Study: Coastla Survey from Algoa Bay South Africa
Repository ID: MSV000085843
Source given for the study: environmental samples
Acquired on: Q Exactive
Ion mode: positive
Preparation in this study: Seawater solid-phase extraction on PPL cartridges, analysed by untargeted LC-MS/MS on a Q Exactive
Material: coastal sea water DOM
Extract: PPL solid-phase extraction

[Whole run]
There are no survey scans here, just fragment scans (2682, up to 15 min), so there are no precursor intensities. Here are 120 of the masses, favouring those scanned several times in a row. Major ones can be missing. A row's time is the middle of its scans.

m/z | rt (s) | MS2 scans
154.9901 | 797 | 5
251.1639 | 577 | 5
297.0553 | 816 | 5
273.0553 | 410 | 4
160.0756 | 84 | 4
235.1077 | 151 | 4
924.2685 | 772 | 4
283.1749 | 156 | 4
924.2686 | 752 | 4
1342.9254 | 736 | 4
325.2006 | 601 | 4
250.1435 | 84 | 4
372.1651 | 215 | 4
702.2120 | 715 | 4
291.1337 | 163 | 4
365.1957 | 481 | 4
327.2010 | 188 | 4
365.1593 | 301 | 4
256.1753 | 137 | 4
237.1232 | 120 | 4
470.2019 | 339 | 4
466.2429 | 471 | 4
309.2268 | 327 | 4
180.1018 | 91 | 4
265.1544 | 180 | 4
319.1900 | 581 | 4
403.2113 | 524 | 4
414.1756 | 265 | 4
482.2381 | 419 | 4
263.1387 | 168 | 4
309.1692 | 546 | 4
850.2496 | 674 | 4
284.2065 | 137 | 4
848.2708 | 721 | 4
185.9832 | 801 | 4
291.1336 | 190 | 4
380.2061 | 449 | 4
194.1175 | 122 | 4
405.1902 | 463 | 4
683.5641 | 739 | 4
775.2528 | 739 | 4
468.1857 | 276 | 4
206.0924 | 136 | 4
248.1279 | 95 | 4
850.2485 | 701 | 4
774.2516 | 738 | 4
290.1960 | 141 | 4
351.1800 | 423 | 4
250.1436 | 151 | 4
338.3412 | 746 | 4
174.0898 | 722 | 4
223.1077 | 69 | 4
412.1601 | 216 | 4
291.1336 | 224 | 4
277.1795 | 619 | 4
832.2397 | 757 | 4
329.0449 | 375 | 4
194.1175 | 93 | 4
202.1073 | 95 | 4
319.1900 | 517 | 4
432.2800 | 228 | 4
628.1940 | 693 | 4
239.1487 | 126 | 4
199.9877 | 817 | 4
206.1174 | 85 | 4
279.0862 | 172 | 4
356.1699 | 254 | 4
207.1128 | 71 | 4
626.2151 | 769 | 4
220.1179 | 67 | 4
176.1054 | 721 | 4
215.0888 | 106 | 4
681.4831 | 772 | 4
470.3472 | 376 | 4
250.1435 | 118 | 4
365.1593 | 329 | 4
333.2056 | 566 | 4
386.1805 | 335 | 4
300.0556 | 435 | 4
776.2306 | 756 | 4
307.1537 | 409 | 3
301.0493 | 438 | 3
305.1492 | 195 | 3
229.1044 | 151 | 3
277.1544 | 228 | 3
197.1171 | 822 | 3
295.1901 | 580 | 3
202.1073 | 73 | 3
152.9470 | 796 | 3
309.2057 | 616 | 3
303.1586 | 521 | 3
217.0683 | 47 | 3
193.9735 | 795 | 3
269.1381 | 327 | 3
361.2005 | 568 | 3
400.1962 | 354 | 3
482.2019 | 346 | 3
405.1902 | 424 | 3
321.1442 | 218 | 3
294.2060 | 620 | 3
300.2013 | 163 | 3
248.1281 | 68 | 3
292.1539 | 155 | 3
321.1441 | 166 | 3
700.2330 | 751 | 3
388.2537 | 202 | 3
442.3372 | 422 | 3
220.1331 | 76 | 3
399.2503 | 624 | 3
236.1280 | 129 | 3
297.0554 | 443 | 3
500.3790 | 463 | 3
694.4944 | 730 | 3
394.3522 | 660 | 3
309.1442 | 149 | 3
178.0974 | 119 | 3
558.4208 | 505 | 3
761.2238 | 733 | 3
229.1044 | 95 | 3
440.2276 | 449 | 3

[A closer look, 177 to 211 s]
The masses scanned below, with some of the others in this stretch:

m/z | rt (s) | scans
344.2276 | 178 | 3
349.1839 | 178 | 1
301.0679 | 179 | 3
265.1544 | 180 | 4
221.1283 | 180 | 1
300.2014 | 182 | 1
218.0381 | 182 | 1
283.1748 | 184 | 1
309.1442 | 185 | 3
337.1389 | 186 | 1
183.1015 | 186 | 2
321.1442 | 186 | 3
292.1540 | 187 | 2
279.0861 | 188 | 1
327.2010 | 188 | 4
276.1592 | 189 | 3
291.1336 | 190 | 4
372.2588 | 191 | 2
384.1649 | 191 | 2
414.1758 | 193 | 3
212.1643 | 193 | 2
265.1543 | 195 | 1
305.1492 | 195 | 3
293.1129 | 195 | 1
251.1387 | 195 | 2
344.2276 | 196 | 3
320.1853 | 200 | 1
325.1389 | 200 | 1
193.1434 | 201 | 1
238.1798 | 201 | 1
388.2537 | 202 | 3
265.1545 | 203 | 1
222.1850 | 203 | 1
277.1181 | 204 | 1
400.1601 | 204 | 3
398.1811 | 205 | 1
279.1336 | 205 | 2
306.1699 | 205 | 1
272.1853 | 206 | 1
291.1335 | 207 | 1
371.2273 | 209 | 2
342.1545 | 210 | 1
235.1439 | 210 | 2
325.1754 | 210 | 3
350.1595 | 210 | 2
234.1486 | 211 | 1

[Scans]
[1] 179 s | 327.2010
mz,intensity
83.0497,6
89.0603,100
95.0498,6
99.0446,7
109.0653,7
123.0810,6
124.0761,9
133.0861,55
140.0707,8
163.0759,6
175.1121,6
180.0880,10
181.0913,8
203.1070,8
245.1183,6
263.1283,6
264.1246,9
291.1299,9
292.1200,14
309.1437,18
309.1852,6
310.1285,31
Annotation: Tentatively heptaethylene glycol, OCCOCCOCCOCCOCCOCCOCCO (C14H30O8, [M+H]+). Class: Organooxygen compounds.
Chance of each structure for C14H30O8 [M+H]+:
  heptaethylene glycol, OCCOCCOCCOCCOCCOCCOCCO, p=0.66
  other, p=0.34
Peaks:
  83.0497: C5H7O+
  89.0603: C4H9O2+
  95.0498: C6H7O+
  99.0446: C5H7O2+
  109.0653: C7H9O+
  163.0759: C10H11O2+
  175.1121: C12H15O+

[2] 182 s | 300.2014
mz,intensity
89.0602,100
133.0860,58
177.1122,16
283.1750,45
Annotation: [M+NH4]+ of C12H26O7: Hexaethylene glycol, OCCOCCOCCOCCOCCOCCO. Class: Organooxygen compounds.
Chance of each structure for C12H26O7 [M+NH4]+:
  Hexaethylene glycol, OCCOCCOCCOCCOCCOCCO, p=0.95
  other, p=0.05
Peaks:
  89.0602: C4H9O2+ (*CCOCCO)
  283.1750: C12H27O7+ (NH3 lost)

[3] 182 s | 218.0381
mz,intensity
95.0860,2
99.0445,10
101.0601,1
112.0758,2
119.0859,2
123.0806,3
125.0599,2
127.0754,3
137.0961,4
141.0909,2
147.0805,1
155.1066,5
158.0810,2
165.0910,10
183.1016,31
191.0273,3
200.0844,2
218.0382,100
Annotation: Best ion formula, uncertain: C10H8N3OS+. The call may need more than this one scan.

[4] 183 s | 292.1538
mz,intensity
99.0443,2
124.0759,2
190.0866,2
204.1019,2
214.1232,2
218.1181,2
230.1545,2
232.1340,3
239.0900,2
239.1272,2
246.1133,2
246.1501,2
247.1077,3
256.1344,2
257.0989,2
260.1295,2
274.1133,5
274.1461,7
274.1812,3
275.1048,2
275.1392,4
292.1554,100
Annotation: Likely formula C16H21NO4 ([M+H]+, ion C16H22NO4+).
Chance of each structure for C16H21NO4 [M+H]+:
  4-cyano-4-(3,4-dimethoxyphenyl)-5-methylhexanoic acid, COc1ccc(C(C#N)(CCC(=O)O)C(C)C)cc1OC, p=0.22
  other, p=0.78
Peaks:
  99.0443: C5H7O2+
  124.0759: C7H10NO+
  190.0866: C11H12NO2+
  204.1019: C12H14NO2+ (C4H8O2 lost)
  214.1232: C14H16NO+ (C2H6O3 lost)
  218.1181: C13H16NO2+ (C3H6O2 lost)
  230.1545: C15H20NO+ (CH2O3 lost)
  232.1340: C14H18NO2+ (C2H4O2 lost)
  239.1272: C13H19O4+ (C3H3N lost)
  246.1133: C14H16NO3+ (C2H6O lost)
  292.1554: C16H22NO4+ precursor

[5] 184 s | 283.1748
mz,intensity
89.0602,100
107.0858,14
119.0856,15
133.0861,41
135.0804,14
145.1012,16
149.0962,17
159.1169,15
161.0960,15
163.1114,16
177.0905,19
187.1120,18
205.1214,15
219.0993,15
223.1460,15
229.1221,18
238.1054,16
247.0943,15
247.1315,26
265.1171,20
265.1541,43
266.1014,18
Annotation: Appears at about the same time as scan 2, and together they fit one molecule, C12H26O7, as [M+NH4]+ there and [M+H]+ here. Without that clue: Fragments with one fitting formula: 107.0858 C8H11+, 89.0602 C4H9O2+.

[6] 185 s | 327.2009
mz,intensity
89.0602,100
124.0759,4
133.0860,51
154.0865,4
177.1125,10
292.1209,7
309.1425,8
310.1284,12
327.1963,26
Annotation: Tentatively heptaethylene glycol, OCCOCCOCCOCCOCCOCCOCCO or a related isomer (C14H30O8, [M+H]+).
Chance of each structure for C14H30O8 [M+H]+:
  heptaethylene glycol, OCCOCCOCCOCCOCCOCCOCCO, p=0.13
  other, p=0.87
Peaks:
  89.0602: C4H9O2+
  177.1125: C8H17O4+

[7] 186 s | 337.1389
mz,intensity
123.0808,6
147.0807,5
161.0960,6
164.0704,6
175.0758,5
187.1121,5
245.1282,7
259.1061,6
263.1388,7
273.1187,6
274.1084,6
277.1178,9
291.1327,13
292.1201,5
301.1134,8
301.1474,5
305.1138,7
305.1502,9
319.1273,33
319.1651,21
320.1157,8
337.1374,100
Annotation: Mass differences fit CH4O to 305.1138, C2H4O2 to 277.1178, C2H2O3 to 263.1388.

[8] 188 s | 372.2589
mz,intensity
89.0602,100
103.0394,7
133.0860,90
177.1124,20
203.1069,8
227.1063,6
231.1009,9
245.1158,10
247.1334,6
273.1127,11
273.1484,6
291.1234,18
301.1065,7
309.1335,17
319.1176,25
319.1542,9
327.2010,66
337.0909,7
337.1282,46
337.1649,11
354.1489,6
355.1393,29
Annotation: Likely formula C16H34O8 ([M+NH4]+, ion C16H38NO8+). A better scan would help confirm this.
Chance of each structure for C16H34O8 [M+NH4]+:
  CCOCCOCCOCCOCCOCCOCCOCCO, p=0.10
  other, p=0.90
Peaks:
  89.0602: C4H9O2+
  103.0394: C4H7O3+
  177.1124: C8H17O4+
  203.1069: C13H15O2+
  327.2010: C14H31O8+ (C2H7N lost)

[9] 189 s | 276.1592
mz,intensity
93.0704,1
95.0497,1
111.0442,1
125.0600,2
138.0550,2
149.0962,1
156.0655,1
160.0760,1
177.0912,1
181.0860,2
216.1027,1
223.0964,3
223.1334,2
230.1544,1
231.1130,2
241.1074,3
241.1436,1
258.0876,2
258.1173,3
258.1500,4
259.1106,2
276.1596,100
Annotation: Likely formula C16H21NO3 ([M+H]+, ion C16H22NO3+).
Peaks:
  93.0704: C7H9+
  95.0497: C6H7O+
  111.0442: C6H7O2+
  125.0600: C7H9O2+
  138.0550: C7H8NO2+
  149.0962: C10H13O+
  156.0655: C7H10NO3+
  160.0760: C10H10NO+
  177.0912: C11H13O2+ (C5H9NO lost)
  181.0860: C10H13O3+ (C6H9N lost)
  216.1027: C13H14NO2+ (C3H8O lost)
  223.1334: C13H19O3+ (C3H3N lost)
  230.1544: C15H20NO+ (CH2O2 lost)
  258.1500: C16H20NO2+ (H2O lost)
  276.1596: C16H22NO3+ precursor

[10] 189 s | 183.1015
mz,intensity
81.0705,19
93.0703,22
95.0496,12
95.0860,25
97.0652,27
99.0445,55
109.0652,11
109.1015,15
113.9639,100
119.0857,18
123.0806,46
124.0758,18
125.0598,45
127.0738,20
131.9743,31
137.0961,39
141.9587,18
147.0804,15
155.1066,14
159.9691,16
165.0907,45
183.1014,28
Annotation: Likely formula C10H14O3 ([M+H]+, ion C10H15O3+).
Peaks:
  81.0705: C6H9+
  93.0703: C7H9+ (C3H6O3 lost)
  95.0496: C6H7O+ (C4H8O2 lost)
  95.0860: C7H11+ (C3H4O3 lost)
  97.0652: C6H9O+ (C4H6O2 lost)
  99.0445: C5H7O2+ (C5H8O lost)
  109.0652: C7H9O+ (C3H6O2 lost)
  109.1015: C8H13+ (C2H2O3 lost)
  119.0857: C9H11+ (CH2O2 + H2O lost)
  125.0598: C7H9O2+ (C3H6O lost)
  137.0961: C9H13O+ (CH2O2 lost)
  147.0804: C10H11O+ (2 H2O lost)
  155.1066: C9H15O2+ (CO lost)
  165.0907: C10H13O2+ (H2O lost)
  183.1014: C10H15O3+ precursor

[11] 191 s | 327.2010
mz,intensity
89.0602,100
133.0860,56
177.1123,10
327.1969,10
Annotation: Tentatively heptaethylene glycol, OCCOCCOCCOCCOCCOCCOCCO or a related isomer (C14H30O8, [M+H]+).
Chance of each structure for C14H30O8 [M+H]+:
  heptaethylene glycol, OCCOCCOCCOCCOCCOCCOCCO, p=0.14
  other, p=0.86
Peaks:
  89.0602: C4H9O2+
  177.1123: C8H17O4+

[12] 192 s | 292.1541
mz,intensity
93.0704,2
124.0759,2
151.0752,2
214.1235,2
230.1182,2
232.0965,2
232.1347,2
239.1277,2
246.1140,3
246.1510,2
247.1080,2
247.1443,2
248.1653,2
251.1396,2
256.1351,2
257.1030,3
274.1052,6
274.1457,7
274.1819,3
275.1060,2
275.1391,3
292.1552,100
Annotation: Likely formula C16H21NO4 ([M+H]+, ion C16H22NO4+).
Chance of each structure for C16H21NO4 [M+H]+:
  4-cyano-4-(3,4-dimethoxyphenyl)-5-methylhexanoic acid, COc1ccc(C(C#N)(CCC(=O)O)C(C)C)cc1OC, p=0.18
  COc1ccc(NC(=O)CC2(CC(=O)O)CCCC2)cc1, p=0.18
  COc1cccc(NC(=O)CC2(CC(=O)O)CCCC2)c1, p=0.09
  COc1ccccc1NC(=O)CC1(CC(=O)O)CCCC1, p=0.04
  other, p=0.51
Peaks:
  93.0704: C7H9+
  124.0759: C7H10NO+
  151.0752: C9H11O2+
  214.1235: C14H16NO+ (C2H6O3 lost)
  230.1182: C14H16NO2+ (C2H6O2 lost)
  232.0965: C13H14NO3+ (C3H8O lost)
  239.1277: C13H19O4+ (C3H3N lost)
  248.1653: C15H22NO2+ (CO2 lost)
  292.1552: C16H22NO4+ precursor

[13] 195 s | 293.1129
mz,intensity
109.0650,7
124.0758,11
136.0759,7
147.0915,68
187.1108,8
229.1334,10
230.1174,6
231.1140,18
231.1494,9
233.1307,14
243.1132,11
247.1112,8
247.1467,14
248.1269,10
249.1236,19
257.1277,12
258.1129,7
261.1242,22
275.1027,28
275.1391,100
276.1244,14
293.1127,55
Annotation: Likely formula C14H16N2O5 ([M+H]+, ion C14H17N2O5+).

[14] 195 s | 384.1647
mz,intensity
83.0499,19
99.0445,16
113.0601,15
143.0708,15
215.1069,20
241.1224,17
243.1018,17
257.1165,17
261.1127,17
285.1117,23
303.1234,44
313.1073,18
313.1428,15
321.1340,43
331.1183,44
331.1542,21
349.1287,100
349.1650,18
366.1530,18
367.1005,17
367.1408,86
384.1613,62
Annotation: Mass differences fit H2O + NH3 to 349.1287. Fragments with one fitting formula: 143.0708 C7H11O3+, 113.0601 C6H9O2+, 99.0445 C5H7O2+.

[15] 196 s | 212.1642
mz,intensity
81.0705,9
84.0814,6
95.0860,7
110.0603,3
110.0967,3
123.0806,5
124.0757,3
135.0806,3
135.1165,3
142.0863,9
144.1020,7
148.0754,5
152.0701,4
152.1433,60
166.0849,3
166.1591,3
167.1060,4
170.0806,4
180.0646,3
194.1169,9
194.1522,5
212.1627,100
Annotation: Formula candidates: C12H22NO2+, score 0.82. Under C12H22NO2+: assigned product ions: 167.1060 C10H15O2+, 166.1591 C11H20N+, 152.1433 C10H18N+, 144.1020 C7H14NO2+, 142.0863 C7H12NO2+, 135.1165 C10H15+, 124.0757 C7H10NO+, 110.0967 C7H12N+, 110.0603 C6H8NO+, 95.0860 C7H11+, 84.0814 C5H10N+, 81.0705 C6H9+. Mass differences fit C2H4O2 to 152.1433, C5H8 to 144.1020.

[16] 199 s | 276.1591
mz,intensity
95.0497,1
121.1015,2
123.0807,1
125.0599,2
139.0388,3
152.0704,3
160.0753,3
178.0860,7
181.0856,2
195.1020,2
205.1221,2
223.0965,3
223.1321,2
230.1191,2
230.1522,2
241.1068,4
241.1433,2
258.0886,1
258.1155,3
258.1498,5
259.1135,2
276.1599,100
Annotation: Likely formula C16H21NO3 ([M+H]+, ion C16H22NO3+).
Peaks:
  95.0497: C6H7O+
  125.0599: C7H9O2+
  139.0388: C7H7O3+
  152.0704: C8H10NO2+
  160.0753: C10H10NO+
  178.0860: C10H12NO2+ (C6H10O lost)
  181.0856: C10H13O3+ (C6H9N lost)
  195.1020: C11H15O3+ (C5H7N lost)
  205.1221: C13H17O2+ (C3H5NO lost)
  223.1321: C13H19O3+ (C3H3N lost)
  258.1498: C16H20NO2+ (H2O lost)
  276.1599: C16H22NO3+ precursor

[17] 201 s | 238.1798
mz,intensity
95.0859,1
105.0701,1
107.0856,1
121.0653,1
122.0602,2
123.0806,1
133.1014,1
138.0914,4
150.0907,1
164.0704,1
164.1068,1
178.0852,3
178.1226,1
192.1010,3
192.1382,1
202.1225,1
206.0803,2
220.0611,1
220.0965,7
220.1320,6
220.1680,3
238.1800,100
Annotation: Best ion formula, uncertain: C14H24NO2+.
Peaks:
  95.0859: C7H11+
  105.0701: C8H9+
  107.0856: C8H11+
  121.0653: C8H9O+
  122.0602: C7H8NO+
  138.0914: C8H12NO+
  150.0907: C9H12NO+ (C5H12O lost)
  164.1068: C10H14NO+ (C4H10O lost)
  178.1226: C11H16NO+ (C3H8O lost)
  192.1382: C12H18NO+ (C2H6O lost)
  238.1800: C14H24NO2+ precursor

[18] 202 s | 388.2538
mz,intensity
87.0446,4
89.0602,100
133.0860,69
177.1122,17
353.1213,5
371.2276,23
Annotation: Tentatively Octaethylene glycol, OCCOCCOCCOCCOCCOCCOCCOCCO (C16H34O9, [M+NH4]+). Class: Organooxygen compounds.
Chance of each structure for C16H34O9 [M+NH4]+:
  Octaethylene glycol, OCCOCCOCCOCCOCCOCCOCCOCCO, p=0.60
  other, p=0.40
Peaks:
  87.0446: C4H7O2+
  89.0602: C4H9O2+
  177.1122: C8H17O4+
  371.2276: C16H35O9+ (NH3 lost)

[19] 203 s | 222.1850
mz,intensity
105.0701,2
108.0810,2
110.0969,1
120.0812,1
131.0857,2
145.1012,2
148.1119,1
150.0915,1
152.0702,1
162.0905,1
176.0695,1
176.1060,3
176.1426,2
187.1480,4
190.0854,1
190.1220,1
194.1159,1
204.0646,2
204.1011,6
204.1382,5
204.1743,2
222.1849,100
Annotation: Likely formula C14H23NO ([M+H]+, ion C14H24NO+).
Peaks:
  105.0701: C8H9+
  108.0810: C7H10N+
  110.0969: C7H12N+
  120.0812: C8H10N+
  148.1119: C10H14N+ (C4H10O lost)
  150.0915: C9H12NO+ (C5H12 lost)
  176.1426: C12H18N+ (C2H6O lost)
  187.1480: C14H19+ (H2O + NH3 lost)
  204.1743: C14H22N+ (H2O lost)
  222.1849: C14H24NO+ precursor

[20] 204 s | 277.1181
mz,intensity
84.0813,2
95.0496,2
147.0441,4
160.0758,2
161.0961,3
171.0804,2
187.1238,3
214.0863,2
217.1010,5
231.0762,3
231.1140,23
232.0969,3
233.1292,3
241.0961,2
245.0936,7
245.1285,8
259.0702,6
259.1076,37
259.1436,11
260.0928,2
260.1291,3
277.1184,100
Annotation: Likely formula C14H16N2O4 ([M+H]+, ion C14H17N2O4+).
Peaks:
  84.0813: C5H10N+
  95.0496: C6H7O+
  147.0441: C9H7O2+
  160.0758: C10H10NO+
  171.0804: C12H11O+
  187.1238: C12H15N2+ (C2H2O4 lost)
  214.0863: C13H12NO2+ (CH5NO2 lost)
  231.0762: C12H11N2O3+ (C2H6O lost)
  231.1140: C13H15N2O2+ (CH2O2 lost)
  232.0969: C13H14NO3+ (CH3NO lost)
  233.1292: C13H17N2O2+ (CO2 lost)
  259.1076: C14H15N2O3+ (H2O lost)
  260.0928: C14H14NO4+ (NH3 lost)
  277.1184: C14H17N2O4+ precursor

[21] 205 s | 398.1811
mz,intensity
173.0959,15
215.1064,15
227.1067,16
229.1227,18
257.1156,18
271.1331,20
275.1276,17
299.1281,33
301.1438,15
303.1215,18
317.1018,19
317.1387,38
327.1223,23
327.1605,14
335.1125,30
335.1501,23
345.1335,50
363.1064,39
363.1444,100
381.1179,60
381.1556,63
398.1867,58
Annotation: Mass differences fit NH3 to 381.1556, H2O + NH3 to 363.1444.

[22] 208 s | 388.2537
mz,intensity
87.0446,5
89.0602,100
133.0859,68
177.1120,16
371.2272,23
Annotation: [M+NH4]+ of C16H34O9: Octaethylene glycol, OCCOCCOCCOCCOCCOCCOCCOCCO. Class: Organooxygen compounds.
Chance of each structure for C16H34O9 [M+NH4]+:
  Octaethylene glycol, OCCOCCOCCOCCOCCOCCOCCOCCO, p=0.91
  other, p=0.09
Peaks:
  87.0446: C4H7O2+
  89.0602: C4H9O2+ (*CCOCCO)
  177.1120: C8H17O4+ (*CCOCCOCCOCCO)
  371.2272: C16H35O9+ (NH3 lost)

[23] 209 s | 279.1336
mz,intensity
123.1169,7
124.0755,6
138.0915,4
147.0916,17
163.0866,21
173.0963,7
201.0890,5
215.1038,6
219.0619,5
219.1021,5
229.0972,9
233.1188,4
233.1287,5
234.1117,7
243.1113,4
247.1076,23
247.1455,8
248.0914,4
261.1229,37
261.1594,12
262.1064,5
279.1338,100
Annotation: Ion formula C14H19N2O4+; adduct and structure open.
Peaks:
  123.1169: C9H15+
  124.0755: C7H10NO+
  138.0915: C8H12NO+
  147.0916: C9H11N2+
  163.0866: C9H11N2O+
  219.1021: C13H15O3+ (CH4N2O lost)
  229.0972: C13H13N2O2+
  233.1287: C13H17N2O2+ (CH2O2 lost)
  234.1117: C13H16NO3+ (CH3NO lost)
  247.1076: C13H15N2O3+ (CH4O lost)
  248.0914: C13H14NO4+ (CH5N lost)
  261.1229: C14H17N2O3+ (H2O lost)
  279.1338: C14H19N2O4+ precursor

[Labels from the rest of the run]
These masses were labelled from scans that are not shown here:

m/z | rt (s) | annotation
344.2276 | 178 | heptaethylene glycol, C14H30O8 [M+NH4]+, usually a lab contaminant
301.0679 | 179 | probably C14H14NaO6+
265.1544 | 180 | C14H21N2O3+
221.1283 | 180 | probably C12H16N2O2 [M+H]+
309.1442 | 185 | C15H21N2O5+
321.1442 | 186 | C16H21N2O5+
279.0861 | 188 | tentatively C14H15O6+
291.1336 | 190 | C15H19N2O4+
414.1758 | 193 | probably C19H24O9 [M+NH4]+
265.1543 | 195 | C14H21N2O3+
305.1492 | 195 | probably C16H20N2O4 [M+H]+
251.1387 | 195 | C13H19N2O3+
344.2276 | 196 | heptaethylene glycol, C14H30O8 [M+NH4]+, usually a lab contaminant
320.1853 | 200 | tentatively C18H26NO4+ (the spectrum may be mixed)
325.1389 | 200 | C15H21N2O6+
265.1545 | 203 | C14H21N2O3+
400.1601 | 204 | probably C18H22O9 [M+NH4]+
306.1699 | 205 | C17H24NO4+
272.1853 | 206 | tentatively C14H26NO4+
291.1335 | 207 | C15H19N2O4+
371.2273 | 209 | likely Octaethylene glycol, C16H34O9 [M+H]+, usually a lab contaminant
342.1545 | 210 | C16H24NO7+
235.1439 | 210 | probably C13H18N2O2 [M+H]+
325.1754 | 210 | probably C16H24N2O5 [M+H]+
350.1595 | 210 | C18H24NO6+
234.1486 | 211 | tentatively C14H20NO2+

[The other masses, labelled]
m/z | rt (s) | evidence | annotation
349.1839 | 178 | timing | probably [M+Na]+ of the molecule that gives 344.2276 (heptaethylene glycol), usually a lab contaminant
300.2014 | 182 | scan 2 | Hexaethylene glycol, C12H26O7 [M+NH4]+, usually a lab contaminant
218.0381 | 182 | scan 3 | tentatively C10H8N3OS+
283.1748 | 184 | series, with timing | probably [M+H]+ of the molecule that gives 300.2014 (Hexaethylene glycol), usually a lab contaminant
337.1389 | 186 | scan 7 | no label
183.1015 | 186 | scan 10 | probably C10H14O3 [M+H]+
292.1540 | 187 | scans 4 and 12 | probably C16H21NO4 [M+H]+
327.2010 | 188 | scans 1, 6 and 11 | tentatively heptaethylene glycol, C14H30O8 [M+H]+, usually a lab contaminant
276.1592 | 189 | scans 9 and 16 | probably C16H21NO3 [M+H]+
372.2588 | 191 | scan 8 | probably C16H34O8 [M+NH4]+, in a PEG-type series, so probably a contaminant
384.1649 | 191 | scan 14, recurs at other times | no label (perhaps background, or a peak's tail)
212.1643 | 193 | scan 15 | no label
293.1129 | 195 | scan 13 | probably C14H16N2O5 [M+H]+
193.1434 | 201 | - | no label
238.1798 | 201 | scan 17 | tentatively C14H24NO2+
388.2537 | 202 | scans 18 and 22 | Octaethylene glycol, C16H34O9 [M+NH4]+, usually a lab contaminant
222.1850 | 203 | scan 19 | probably C14H23NO [M+H]+
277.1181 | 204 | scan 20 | probably C14H16N2O4 [M+H]+
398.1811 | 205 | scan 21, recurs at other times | no label (perhaps background, or a peak's tail)
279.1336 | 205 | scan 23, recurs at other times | C14H19N2O4+ (perhaps background, or a peak's tail)

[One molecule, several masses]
- At 178 s, 2 masses probably come from one molecule, heptaethylene glycol (C14H30O8), usually a lab contaminant: 344.2276 [M+NH4]+ and 349.1839 [M+Na]+.
- At 182 s, 2 masses probably come from one molecule, Hexaethylene glycol (C12H26O7), usually a lab contaminant: 300.2014 [M+NH4]+ and 283.1748 [M+H]+.